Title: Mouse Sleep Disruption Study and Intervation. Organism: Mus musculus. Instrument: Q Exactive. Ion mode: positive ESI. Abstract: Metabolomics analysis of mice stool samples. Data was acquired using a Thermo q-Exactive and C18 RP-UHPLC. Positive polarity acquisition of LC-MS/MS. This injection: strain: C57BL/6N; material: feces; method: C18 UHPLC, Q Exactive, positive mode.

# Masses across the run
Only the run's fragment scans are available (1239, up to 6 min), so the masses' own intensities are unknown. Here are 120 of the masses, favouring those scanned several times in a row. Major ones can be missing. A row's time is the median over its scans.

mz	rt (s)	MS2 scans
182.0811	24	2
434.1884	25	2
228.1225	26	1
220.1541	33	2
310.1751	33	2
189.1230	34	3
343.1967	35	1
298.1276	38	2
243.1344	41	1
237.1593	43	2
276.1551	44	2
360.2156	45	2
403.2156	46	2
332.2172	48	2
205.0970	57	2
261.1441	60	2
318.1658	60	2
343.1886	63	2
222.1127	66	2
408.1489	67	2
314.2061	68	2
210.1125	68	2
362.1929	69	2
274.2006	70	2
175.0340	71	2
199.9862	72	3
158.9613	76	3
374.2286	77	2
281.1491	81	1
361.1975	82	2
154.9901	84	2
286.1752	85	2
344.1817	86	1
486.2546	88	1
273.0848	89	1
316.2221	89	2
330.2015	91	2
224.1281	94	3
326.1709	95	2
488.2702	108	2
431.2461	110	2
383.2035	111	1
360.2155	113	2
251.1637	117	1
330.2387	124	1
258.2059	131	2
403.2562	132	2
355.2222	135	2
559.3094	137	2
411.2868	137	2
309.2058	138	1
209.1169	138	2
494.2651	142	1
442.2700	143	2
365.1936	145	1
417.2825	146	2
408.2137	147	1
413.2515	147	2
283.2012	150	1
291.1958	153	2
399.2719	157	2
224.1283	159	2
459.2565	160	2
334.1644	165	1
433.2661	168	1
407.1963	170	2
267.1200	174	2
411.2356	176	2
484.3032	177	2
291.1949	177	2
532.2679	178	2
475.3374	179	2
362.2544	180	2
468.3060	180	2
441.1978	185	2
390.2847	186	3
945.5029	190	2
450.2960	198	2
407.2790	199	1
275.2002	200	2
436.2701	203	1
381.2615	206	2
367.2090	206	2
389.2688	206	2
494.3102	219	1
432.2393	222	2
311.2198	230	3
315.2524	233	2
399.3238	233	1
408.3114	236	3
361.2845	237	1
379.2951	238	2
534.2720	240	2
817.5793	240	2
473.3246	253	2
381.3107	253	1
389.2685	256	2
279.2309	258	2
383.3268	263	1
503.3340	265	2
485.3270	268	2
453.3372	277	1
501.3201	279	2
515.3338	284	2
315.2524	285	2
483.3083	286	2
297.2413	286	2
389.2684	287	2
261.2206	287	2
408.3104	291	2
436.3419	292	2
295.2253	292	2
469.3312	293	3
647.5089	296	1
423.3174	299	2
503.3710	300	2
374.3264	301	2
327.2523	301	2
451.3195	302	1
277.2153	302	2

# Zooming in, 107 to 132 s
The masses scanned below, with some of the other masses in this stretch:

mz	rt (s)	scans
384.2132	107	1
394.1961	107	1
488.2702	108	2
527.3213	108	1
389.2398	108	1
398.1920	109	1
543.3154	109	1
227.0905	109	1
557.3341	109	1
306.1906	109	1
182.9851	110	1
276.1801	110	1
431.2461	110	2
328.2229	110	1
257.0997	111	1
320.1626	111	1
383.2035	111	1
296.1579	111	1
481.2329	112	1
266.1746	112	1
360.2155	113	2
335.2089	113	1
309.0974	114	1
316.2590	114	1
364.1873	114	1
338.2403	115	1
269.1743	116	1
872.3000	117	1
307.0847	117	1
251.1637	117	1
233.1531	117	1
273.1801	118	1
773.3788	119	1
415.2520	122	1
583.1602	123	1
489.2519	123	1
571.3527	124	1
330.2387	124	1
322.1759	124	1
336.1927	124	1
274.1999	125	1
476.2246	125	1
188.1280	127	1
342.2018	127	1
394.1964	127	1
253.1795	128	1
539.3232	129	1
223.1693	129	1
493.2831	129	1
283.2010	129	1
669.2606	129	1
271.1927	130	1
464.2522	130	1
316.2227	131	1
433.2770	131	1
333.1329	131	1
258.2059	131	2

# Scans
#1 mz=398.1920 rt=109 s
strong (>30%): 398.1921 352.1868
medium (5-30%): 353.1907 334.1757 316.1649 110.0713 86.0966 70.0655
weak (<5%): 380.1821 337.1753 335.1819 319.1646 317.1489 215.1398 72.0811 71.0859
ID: Ion formula probably C18H28N3O7+.
Peak assignments:
70.0655 C4H8N+
72.0811 C4H10N+
86.0966 C5H12N+
110.0713 C5H8N3+
316.1649 C17H22N3O3+
334.1757 C17H24N3O4+ (CH2O2 + H2O lost)
352.1868 C17H26N3O5+ (CH2O2 lost)
380.1821 C18H26N3O6+ (H2O lost)
398.1921 C18H28N3O7+ (precursor)

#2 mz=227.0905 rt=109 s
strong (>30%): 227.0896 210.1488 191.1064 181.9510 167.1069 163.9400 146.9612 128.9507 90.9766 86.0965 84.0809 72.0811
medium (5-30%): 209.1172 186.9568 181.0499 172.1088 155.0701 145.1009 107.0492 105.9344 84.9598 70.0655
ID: Neutral losses: C2H6O to 181.0499. Fragments with one fitting formula: 84.0809 C5H10N+, 72.0811 C4H10N+, 70.0655 C4H8N+. Possible markers: 84.0809 (lysine or pipecolate immonium), 70.0655 (proline immonium). Formula: undetermined. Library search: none.

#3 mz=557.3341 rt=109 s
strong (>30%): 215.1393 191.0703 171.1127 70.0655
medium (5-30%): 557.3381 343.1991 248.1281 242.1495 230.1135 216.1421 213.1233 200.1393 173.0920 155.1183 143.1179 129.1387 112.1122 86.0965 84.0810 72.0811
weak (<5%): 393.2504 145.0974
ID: Likely formula C30H44N4O6 ([M+H]+, ion C30H45N4O6+).
Peak assignments:
70.0655 C4H8N+
72.0811 C4H10N+
84.0810 C5H10N+
86.0965 C5H12N+
112.1122 C7H14N+
129.1387 C7H17N2+
143.1179 C7H15N2O+
145.0974 C6H13N2O2+
155.1183 C8H15N2O+
171.1127 C8H15N2O2+
173.0920 C7H13N2O3+
191.0703 C11H11O3+
200.1393 C9H18N3O2+
213.1233 C10H17N2O3+
215.1393 C10H19N2O3+
230.1135 C9H16N3O4+
242.1495 C11H20N3O3+
248.1281 C14H18NO3+
393.2504 C20H33N4O4+ (C10H12O2 lost)
557.3381 C30H45N4O6+ (precursor)

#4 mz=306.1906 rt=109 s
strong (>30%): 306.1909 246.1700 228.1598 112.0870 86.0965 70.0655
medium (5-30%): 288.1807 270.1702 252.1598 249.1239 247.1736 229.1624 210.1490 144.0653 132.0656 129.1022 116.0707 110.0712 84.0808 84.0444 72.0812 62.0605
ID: Likely formula C14H27NO6 ([M+H]+, ion C14H28NO6+).
Peak assignments:
62.0605 C2H8NO+
70.0655 C4H8N+
72.0812 C4H10N+
84.0444 C4H6NO+
84.0808 C5H10N+
86.0965 C5H12N+
116.0707 C5H10NO2+ (C9H18O4 lost)
132.0656 C5H10NO3+ (C9H18O3 lost)
144.0653 C6H10NO3+ (C8H18O3 lost)
210.1490 C12H20NO2+
228.1598 C12H22NO3+ (C2H6O3 lost)
246.1700 C12H24NO4+ (C2H4O2 lost)
252.1598 C14H22NO3+ (3 H2O lost)
270.1702 C14H24NO4+ (2 H2O lost)
288.1807 C14H26NO5+ (H2O lost)
306.1909 C14H28NO6+ (precursor)

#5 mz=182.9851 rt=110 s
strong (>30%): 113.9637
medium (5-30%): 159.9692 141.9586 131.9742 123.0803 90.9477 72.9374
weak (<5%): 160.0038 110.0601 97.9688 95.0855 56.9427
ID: Reads as inorganic or metal-containing ion.

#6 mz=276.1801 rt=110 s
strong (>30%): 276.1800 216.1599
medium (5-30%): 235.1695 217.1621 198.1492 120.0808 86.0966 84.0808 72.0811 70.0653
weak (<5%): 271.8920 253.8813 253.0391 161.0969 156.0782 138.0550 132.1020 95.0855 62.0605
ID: Likely formula C13H25NO5 ([M+H]+, ion C13H26NO5+).
Peak assignments:
70.0653 C4H8N+
72.0811 C4H10N+
84.0808 C5H10N+ (C8H16O5 lost)
86.0966 C5H12N+ (C8H14O5 lost)
120.0808 C8H10N+
198.1492 C11H20NO2+ (C2H6O3 lost)
216.1599 C11H22NO3+ (C2H4O2 lost)
276.1800 C13H26NO5+ (precursor)

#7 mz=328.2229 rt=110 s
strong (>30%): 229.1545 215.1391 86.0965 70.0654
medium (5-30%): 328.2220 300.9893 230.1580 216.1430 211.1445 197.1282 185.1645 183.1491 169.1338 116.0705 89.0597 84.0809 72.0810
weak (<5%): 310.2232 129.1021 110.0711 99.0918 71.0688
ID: Likely formula C16H29N3O4 ([M+H]+, ion C16H30N3O4+).
Possible structures for C16H29N3O4 [M+H]+ (probability):
Ile-Pro-Val, CCC(C)C(N)C(=O)N1CCCC1C(=O)NC(C(=O)O)C(C)C 0.28
Leu-Pro-Val, CC(C)CC(N)C(=O)N1CCCC1C(=O)NC(C(=O)O)C(C)C 0.10
CCC(C)C(NC(=O)C1CCCN1C(=O)C(N)C(C)C)C(=O)O 0.03
none of these 0.59
Peak assignments:
70.0654 C4H8N+
72.0810 C4H10N+
84.0809 C5H10N+
86.0965 C5H12N+
99.0918 C5H11N2+
110.0711 C5H8N3+
116.0705 C5H10NO2+
129.1021 C6H13N2O+ (C10H17NO3 lost)
169.1338 C9H17N2O+ (C7H13NO3 lost)
183.1491 C10H19N2O+ (C6H11NO3 lost)
185.1645 C10H21N2O+ (C6H9NO3 lost)
197.1282 C10H17N2O2+ (C6H13NO2 lost)
211.1445 C11H19N2O2+ (C5H11NO2 lost)
215.1391 C10H19N2O3+ (C6H11NO lost)
229.1545 C11H21N2O3+ (C5H9NO lost)
328.2220 C16H30N3O4+ (precursor)

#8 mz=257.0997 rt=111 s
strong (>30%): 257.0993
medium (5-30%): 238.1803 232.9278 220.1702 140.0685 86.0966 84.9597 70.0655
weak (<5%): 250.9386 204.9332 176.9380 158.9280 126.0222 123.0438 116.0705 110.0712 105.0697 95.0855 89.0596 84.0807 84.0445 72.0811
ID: Ion formula probably C15H14NO3+. What was isolated is the M+1 isotope of that ion.

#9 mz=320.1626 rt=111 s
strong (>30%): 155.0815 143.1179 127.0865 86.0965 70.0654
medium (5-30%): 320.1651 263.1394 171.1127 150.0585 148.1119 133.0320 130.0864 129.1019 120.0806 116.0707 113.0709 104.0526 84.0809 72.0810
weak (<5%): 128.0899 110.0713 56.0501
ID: Ion formula probably C16H22N3O4+.
Possible structures for C16H21N3O4 [M+H]+ (probability):
Pro-Gly-Phe, O=C(CNC(=O)C1CCCN1)NC(Cc1ccccc1)C(=O)O 0.13
Phe-Pro-Gly, NC(Cc1ccccc1)C(=O)N1CCCC1C(=O)NCC(=O)O 0.08
Gly-Pro-Phe, NCC(=O)N1CCCC1C(=O)NC(Cc1ccccc1)C(=O)O 0.06
none of these 0.73
Peak assignments:
70.0654 C4H8N+
72.0810 C4H10N+
84.0809 C5H10N+
86.0965 C5H12N+
113.0709 C5H9N2O+
116.0707 C5H10NO2+
120.0806 C8H10N+
127.0865 C6H11N2O+ (C10H11NO3 lost)
129.1019 C6H13N2O+ (C10H9NO3 lost)
130.0864 C6H12NO2+ (C10H10N2O2 lost)
143.1179 C7H15N2O+ (C9H7NO3 lost)
148.1119 C10H14N+ (C6H8N2O4 lost)
155.0815 C7H11N2O2+ (C9H11NO2 lost)
171.1127 C8H15N2O2+ (C8H7NO2 lost)
263.1394 C14H19N2O3+ (C2H3NO lost)

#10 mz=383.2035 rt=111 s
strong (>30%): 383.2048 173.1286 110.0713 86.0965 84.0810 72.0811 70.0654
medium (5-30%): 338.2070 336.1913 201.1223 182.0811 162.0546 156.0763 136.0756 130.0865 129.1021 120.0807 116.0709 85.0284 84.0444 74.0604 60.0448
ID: Fragments with one fitting formula: 156.0763 C6H10N3O2+, 130.0865 C6H12NO2+, 120.0807 C8H10N+, 116.0709 C5H10NO2+, 86.0965 C5H12N+, 85.0284 C4H5O2+, 84.0810 C5H10N+, 84.0444 C4H6NO+, 74.0604 C3H8NO+, 72.0811 C4H10N+, 70.0654 C4H8N+, 60.0448 C2H6NO+. Possible markers: 120.0807 (phenylalanine immonium), 86.0965 (leucine or isoleucine immonium), 84.0810 (lysine or pipecolate immonium). Formula candidates: C16H27N6O5+, score 0.09. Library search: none.

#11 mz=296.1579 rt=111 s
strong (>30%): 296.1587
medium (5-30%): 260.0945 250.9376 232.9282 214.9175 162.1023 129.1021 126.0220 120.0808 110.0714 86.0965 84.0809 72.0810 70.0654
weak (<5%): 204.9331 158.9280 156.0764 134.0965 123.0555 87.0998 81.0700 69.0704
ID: Ion formula probably C14H22N3O4+. This scan alone may not settle the call.
Possible structures for C14H18N2O4 [M+NH4]+ (probability):
tyrosyl-proline, NC(Cc1ccc(O)cc1)C(=O)N1CCCC1C(=O)O 0.10
prolyltyrosine, O=C(O)C(Cc1ccc(O)cc1)NC(=O)C1CCCN1 0.03
none of these 0.87
Peak assignments:
69.0704 C5H9+
70.0654 C4H8N+
72.0810 C4H10N+
81.0700 C6H9+
84.0809 C5H10N+
86.0965 C5H12N+
110.0714 C5H8N3+ (C9H14O4 lost)
120.0808 C8H10N+ (C6H12N2O4 lost)
123.0555 C6H7N2O+ (C8H15NO3 lost)
129.1021 C6H13N2O+ (C8H9NO3 lost)
134.0965 C9H12N+ (C5H10N2O4 lost)
156.0764 C6H10N3O2+ (C8H12O2 lost)
162.1023 C9H12N3+ (C5H10O4 lost)
296.1587 C14H22N3O4+ (precursor)

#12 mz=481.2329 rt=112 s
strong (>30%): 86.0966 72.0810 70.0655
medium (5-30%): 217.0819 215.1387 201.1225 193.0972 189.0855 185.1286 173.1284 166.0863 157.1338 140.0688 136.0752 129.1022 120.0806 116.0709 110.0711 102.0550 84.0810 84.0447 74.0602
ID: Fragments with one fitting formula: 157.1338 C8H17N2O+, 120.0806 C8H10N+, 116.0709 C5H10NO2+, 102.0550 C4H8NO2+, 86.0966 C5H12N+, 84.0810 C5H10N+, 84.0447 C4H6NO+, 74.0602 C3H8NO+, 72.0810 C4H10N+, 70.0655 C4H8N+. Possible markers: 120.0806 (phenylalanine immonium), 86.0966 (leucine or isoleucine immonium), 84.0810 (lysine or pipecolate immonium). Formula candidates: C27H33N2O6+, score 0.37. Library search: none.

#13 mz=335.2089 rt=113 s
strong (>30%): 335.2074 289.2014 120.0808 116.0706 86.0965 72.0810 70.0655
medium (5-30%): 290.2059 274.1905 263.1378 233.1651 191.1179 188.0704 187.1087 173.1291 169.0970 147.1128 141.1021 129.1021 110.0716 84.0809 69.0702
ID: Fragments with one fitting formula: 120.0808 C8H10N+, 116.0706 C5H10NO2+, 86.0965 C5H12N+, 84.0809 C5H10N+, 72.0810 C4H10N+, 70.0655 C4H8N+, 69.0702 C5H9+. Possible markers: 120.0808 (phenylalanine immonium), 86.0965 (leucine or isoleucine immonium), 84.0809 (lysine or pipecolate immonium). Formula candidates: C17H27N4O3+, score 0.21. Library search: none.

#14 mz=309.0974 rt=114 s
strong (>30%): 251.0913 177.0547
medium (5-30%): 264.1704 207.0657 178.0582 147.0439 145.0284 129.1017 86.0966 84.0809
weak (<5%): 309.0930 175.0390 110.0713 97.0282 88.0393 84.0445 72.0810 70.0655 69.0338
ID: Neutral losses: C5H8O4 to 177.0547. Fragments with one fitting formula: 86.0966 C5H12N+, 84.0809 C5H10N+. Formula candidates: C16H13N4O3+, score 0.35. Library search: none.

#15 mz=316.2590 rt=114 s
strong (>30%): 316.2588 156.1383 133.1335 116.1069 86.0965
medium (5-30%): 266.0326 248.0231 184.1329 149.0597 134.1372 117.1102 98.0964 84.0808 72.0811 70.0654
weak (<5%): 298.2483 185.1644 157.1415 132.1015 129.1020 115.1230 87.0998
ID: Ion formula probably C16H34N3O3+. This scan alone may not settle the call.
Peak assignments:
70.0654 C4H8N+
72.0811 C4H10N+
84.0808 C5H10N+
86.0965 C5H12N+
98.0964 C6H12N+
115.1230 C6H15N2+
116.1069 C6H14NO+
129.1020 C6H13N2O+ (C10H21NO2 lost)
133.1335 C6H17N2O+ (C10H17NO2 lost)
149.0597 C9H9O2+
156.1383 C9H18NO+ (C7H16N2O2 lost)
184.1329 C10H18NO2+ (C6H16N2O lost)
185.1644 C10H21N2O+ (C6H13NO2 lost)
316.2588 C16H34N3O3+ (precursor)

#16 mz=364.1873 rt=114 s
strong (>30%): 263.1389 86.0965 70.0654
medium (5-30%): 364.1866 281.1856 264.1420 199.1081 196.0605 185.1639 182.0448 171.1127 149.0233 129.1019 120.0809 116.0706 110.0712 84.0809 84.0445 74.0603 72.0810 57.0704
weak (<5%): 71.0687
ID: Likely Thr-Pro-Phe, CC(O)C(N)C(=O)N1CCCC1C(=O)NC(Cc1ccccc1)C(=O)O or a close isomer (C18H25N3O5, [M+H]+). Class: Polypeptides.
Peak assignments:
57.0704 C4H9+
70.0654 C4H8N+
72.0810 C4H10N+
74.0603 C3H8NO+
84.0445 C4H6NO+
84.0809 C5H10N+
86.0965 C5H12N+
110.0712 C5H8N3+
116.0706 C5H10NO2+
120.0809 C8H10N+
129.1019 C6H13N2O+
149.0233 C8H5O3+
171.1127 C8H15N2O2+ (C10H11NO3 lost)
182.0448 C8H8NO4+ (C10H18N2O lost)
185.1639 C10H21N2O+ (C8H5NO4 lost)
196.0605 C9H10NO4+ (C9H16N2O lost)
199.1081 C9H15N2O3+ (C9H11NO2 lost)
263.1389 C14H19N2O3+ (C4H7NO2 lost)
281.1856 C15H25N2O3+ (C3HNO2 lost)
364.1866 C18H26N3O5+ (precursor)

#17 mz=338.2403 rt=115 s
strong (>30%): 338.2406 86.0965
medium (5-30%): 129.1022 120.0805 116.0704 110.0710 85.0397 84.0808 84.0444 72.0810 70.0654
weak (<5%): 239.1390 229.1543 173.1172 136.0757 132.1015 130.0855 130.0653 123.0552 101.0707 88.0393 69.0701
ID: Ion formula probably C16H33N3NaO3+. Another ion of the same compound would help confirm this.
Peak assignments:
69.0701 C5H9+
70.0654 C4H8N+
72.0810 C4H10N+
84.0444 C4H6NO+
84.0808 C5H10N+
85.0397 C3H5N2O+
86.0965 C5H12N+
88.0393 C3H6NO2+
101.0707 C4H9N2O+
110.0710 C5H8N3+
116.0704 C5H10NO2+
120.0805 C8H10N+
123.0552 C6H7N2O+
129.1022 C6H13N2O+
130.0653 C9H8N+
130.0855 C6H12NO2+
132.1015 C6H14NO2+
136.0757 C8H10NO+
173.1172 C9H17O3+ (C7H16N3Na lost)
229.1543 C11H21N2O3+ (C5H12NNa lost)
338.2406 C16H33N3NaO3+ (precursor)

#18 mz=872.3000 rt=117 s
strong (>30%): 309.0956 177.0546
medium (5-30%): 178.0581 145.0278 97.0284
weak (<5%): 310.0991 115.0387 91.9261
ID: Likely formula C35H50O24 ([M+NH4]+, ion C35H54NO24+). Class: Cinnamic acids and derivatives.
Peak assignments:
97.0284 C5H5O2+
145.0278 C9H5O2+
177.0546 C10H9O3+
309.0956 C15H17O7+

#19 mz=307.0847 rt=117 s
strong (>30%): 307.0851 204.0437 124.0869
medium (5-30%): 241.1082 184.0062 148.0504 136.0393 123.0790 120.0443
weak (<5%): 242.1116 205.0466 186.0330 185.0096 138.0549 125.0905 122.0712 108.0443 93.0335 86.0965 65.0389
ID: Likely Cc1cc(C)nc(NS(=O)(=O)c2ccc(NC=O)cc2)n1 (C13H14N4O3S, [M+H]+). Class: Benzene and substituted derivatives.
Possible structures for C13H14N4O3S [M+H]+ (probability):
Cc1cc(C)nc(NS(=O)(=O)c2ccc(NC=O)cc2)n1 0.73
none of these 0.27
Peak assignments:
65.0389 C5H5+
93.0335 C6H5O+
108.0443 C6H6NO+ (C7H9N3O2S lost)
120.0443 C7H6NO+ (*c1ccc(NC=O)cc1)
122.0712 C6H8N3+ (*Nc1nc(C)cc(C)n1)
123.0790 C6H9N3+•
124.0869 C6H10N3+ (*Nc1nc(C)cc(C)n1)
136.0393 C7H6NO2+ (C6H9N3OS lost)
138.0549 C7H8NO2+ (C6H7N3OS lost)
148.0504 C7H6N3O+ (C6H9NO2S lost)
184.0062 C7H6NO3S+ (*S(=O)(=O)c1ccc(NC=O)cc1)
204.0437 C6H10N3O3S+ (C7H5N lost)
241.1082 C13H13N4O+ (H2O2S lost)
307.0851 C13H15N4O3S+ (precursor)

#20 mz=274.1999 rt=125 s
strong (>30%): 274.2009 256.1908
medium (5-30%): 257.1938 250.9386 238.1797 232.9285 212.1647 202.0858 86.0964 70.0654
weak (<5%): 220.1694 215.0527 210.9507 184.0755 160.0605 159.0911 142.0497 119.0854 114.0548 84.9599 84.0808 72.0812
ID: Likely formula C14H27NO4 ([M+H]+, ion C14H28NO4+).
Peak assignments:
70.0654 C4H8N+
72.0812 C4H10N+
84.0808 C5H10N+ (C9H18O4 lost)
86.0964 C5H12N+ (C9H16O4 lost)
114.0548 C5H8NO2+ (C9H20O2 lost)
119.0854 C9H11+
142.0497 C6H8NO3+
160.0605 C6H10NO4+ (C8H18 lost)
212.1647 C12H22NO2+ (C2H6O2 lost)
220.1694 C14H22NO+ (3 H2O lost)
238.1797 C14H24NO2+ (2 H2O lost)
256.1908 C14H26NO3+ (H2O lost)
274.2009 C14H28NO4+ (precursor)

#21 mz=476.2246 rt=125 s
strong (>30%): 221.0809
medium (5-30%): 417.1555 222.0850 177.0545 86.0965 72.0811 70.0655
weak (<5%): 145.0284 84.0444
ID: The ion is C25H34NO8+.
Peak assignments:
70.0655 C4H8N+
72.0811 C4H10N+
86.0965 C5H12N+
177.0545 C10H9O3+
221.0809 C12H13O4+
417.1555 C22H25O8+ (C3H9N lost)

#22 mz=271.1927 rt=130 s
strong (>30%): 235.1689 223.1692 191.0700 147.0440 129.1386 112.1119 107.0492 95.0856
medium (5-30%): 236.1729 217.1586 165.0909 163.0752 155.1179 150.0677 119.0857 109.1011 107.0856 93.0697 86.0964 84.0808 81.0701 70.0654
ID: Fragments with one fitting formula: 129.1386 C7H17N2+, 112.1119 C7H14N+, 109.1011 C8H13+, 107.0856 C8H11+, 95.0856 C7H11+, 93.0697 C7H9+, 86.0964 C5H12N+, 84.0808 C5H10N+, 81.0701 C6H9+, 70.0654 C4H8N+. Formula: undetermined. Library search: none.

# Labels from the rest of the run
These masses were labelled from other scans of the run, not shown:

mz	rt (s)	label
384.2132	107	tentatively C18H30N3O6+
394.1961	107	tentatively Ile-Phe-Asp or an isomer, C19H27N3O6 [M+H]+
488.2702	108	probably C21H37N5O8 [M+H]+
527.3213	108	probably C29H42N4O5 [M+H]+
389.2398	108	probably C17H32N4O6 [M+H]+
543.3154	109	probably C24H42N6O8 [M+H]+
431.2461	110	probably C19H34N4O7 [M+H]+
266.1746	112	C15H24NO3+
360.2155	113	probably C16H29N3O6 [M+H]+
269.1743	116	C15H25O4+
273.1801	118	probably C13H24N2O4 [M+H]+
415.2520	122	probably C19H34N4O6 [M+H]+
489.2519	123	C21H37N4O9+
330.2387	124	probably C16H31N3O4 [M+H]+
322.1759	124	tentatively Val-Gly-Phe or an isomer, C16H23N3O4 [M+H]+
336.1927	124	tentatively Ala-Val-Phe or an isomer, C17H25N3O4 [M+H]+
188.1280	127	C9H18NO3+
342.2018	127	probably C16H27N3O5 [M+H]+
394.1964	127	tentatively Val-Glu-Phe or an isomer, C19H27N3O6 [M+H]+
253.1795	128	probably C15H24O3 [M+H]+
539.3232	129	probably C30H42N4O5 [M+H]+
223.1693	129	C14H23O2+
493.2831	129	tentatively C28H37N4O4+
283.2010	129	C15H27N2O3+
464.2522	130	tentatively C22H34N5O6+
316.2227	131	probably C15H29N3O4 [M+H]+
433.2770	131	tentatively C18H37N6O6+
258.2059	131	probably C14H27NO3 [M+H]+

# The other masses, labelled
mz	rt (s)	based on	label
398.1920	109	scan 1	tentatively C18H28N3O7+
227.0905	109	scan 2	no label
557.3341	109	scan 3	probably C30H44N4O6 [M+H]+
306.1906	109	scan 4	probably C14H27NO6 [M+H]+
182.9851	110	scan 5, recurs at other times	probably an inorganic or metal-containing ion (perhaps background, or a peak's tail)
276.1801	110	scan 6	probably C13H25NO5 [M+H]+
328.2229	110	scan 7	probably C16H29N3O4 [M+H]+
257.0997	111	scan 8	perhaps an isotope peak of C15H14NO3+
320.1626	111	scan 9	tentatively C16H22N3O4+
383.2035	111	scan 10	no label
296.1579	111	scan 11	tentatively C14H22N3O4+
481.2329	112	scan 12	no label
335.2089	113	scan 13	no label
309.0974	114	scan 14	no label
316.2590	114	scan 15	tentatively C16H34N3O3+
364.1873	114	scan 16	likely Thr-Pro-Phe or an isomer, C18H25N3O5 [M+H]+
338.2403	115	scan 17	tentatively C16H33N3NaO3+
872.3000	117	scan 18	probably C35H50O24 [M+NH4]+
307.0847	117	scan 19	likely Cc1cc(C)nc(NS(=O)(=O)c2ccc(NC=O)cc2)n1, C13H14N4O3S [M+H]+
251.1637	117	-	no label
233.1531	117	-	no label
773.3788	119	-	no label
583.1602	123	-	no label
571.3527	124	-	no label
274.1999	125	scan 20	probably C14H27NO4 [M+H]+
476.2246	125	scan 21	C25H34NO8+
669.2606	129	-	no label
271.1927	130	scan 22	no label
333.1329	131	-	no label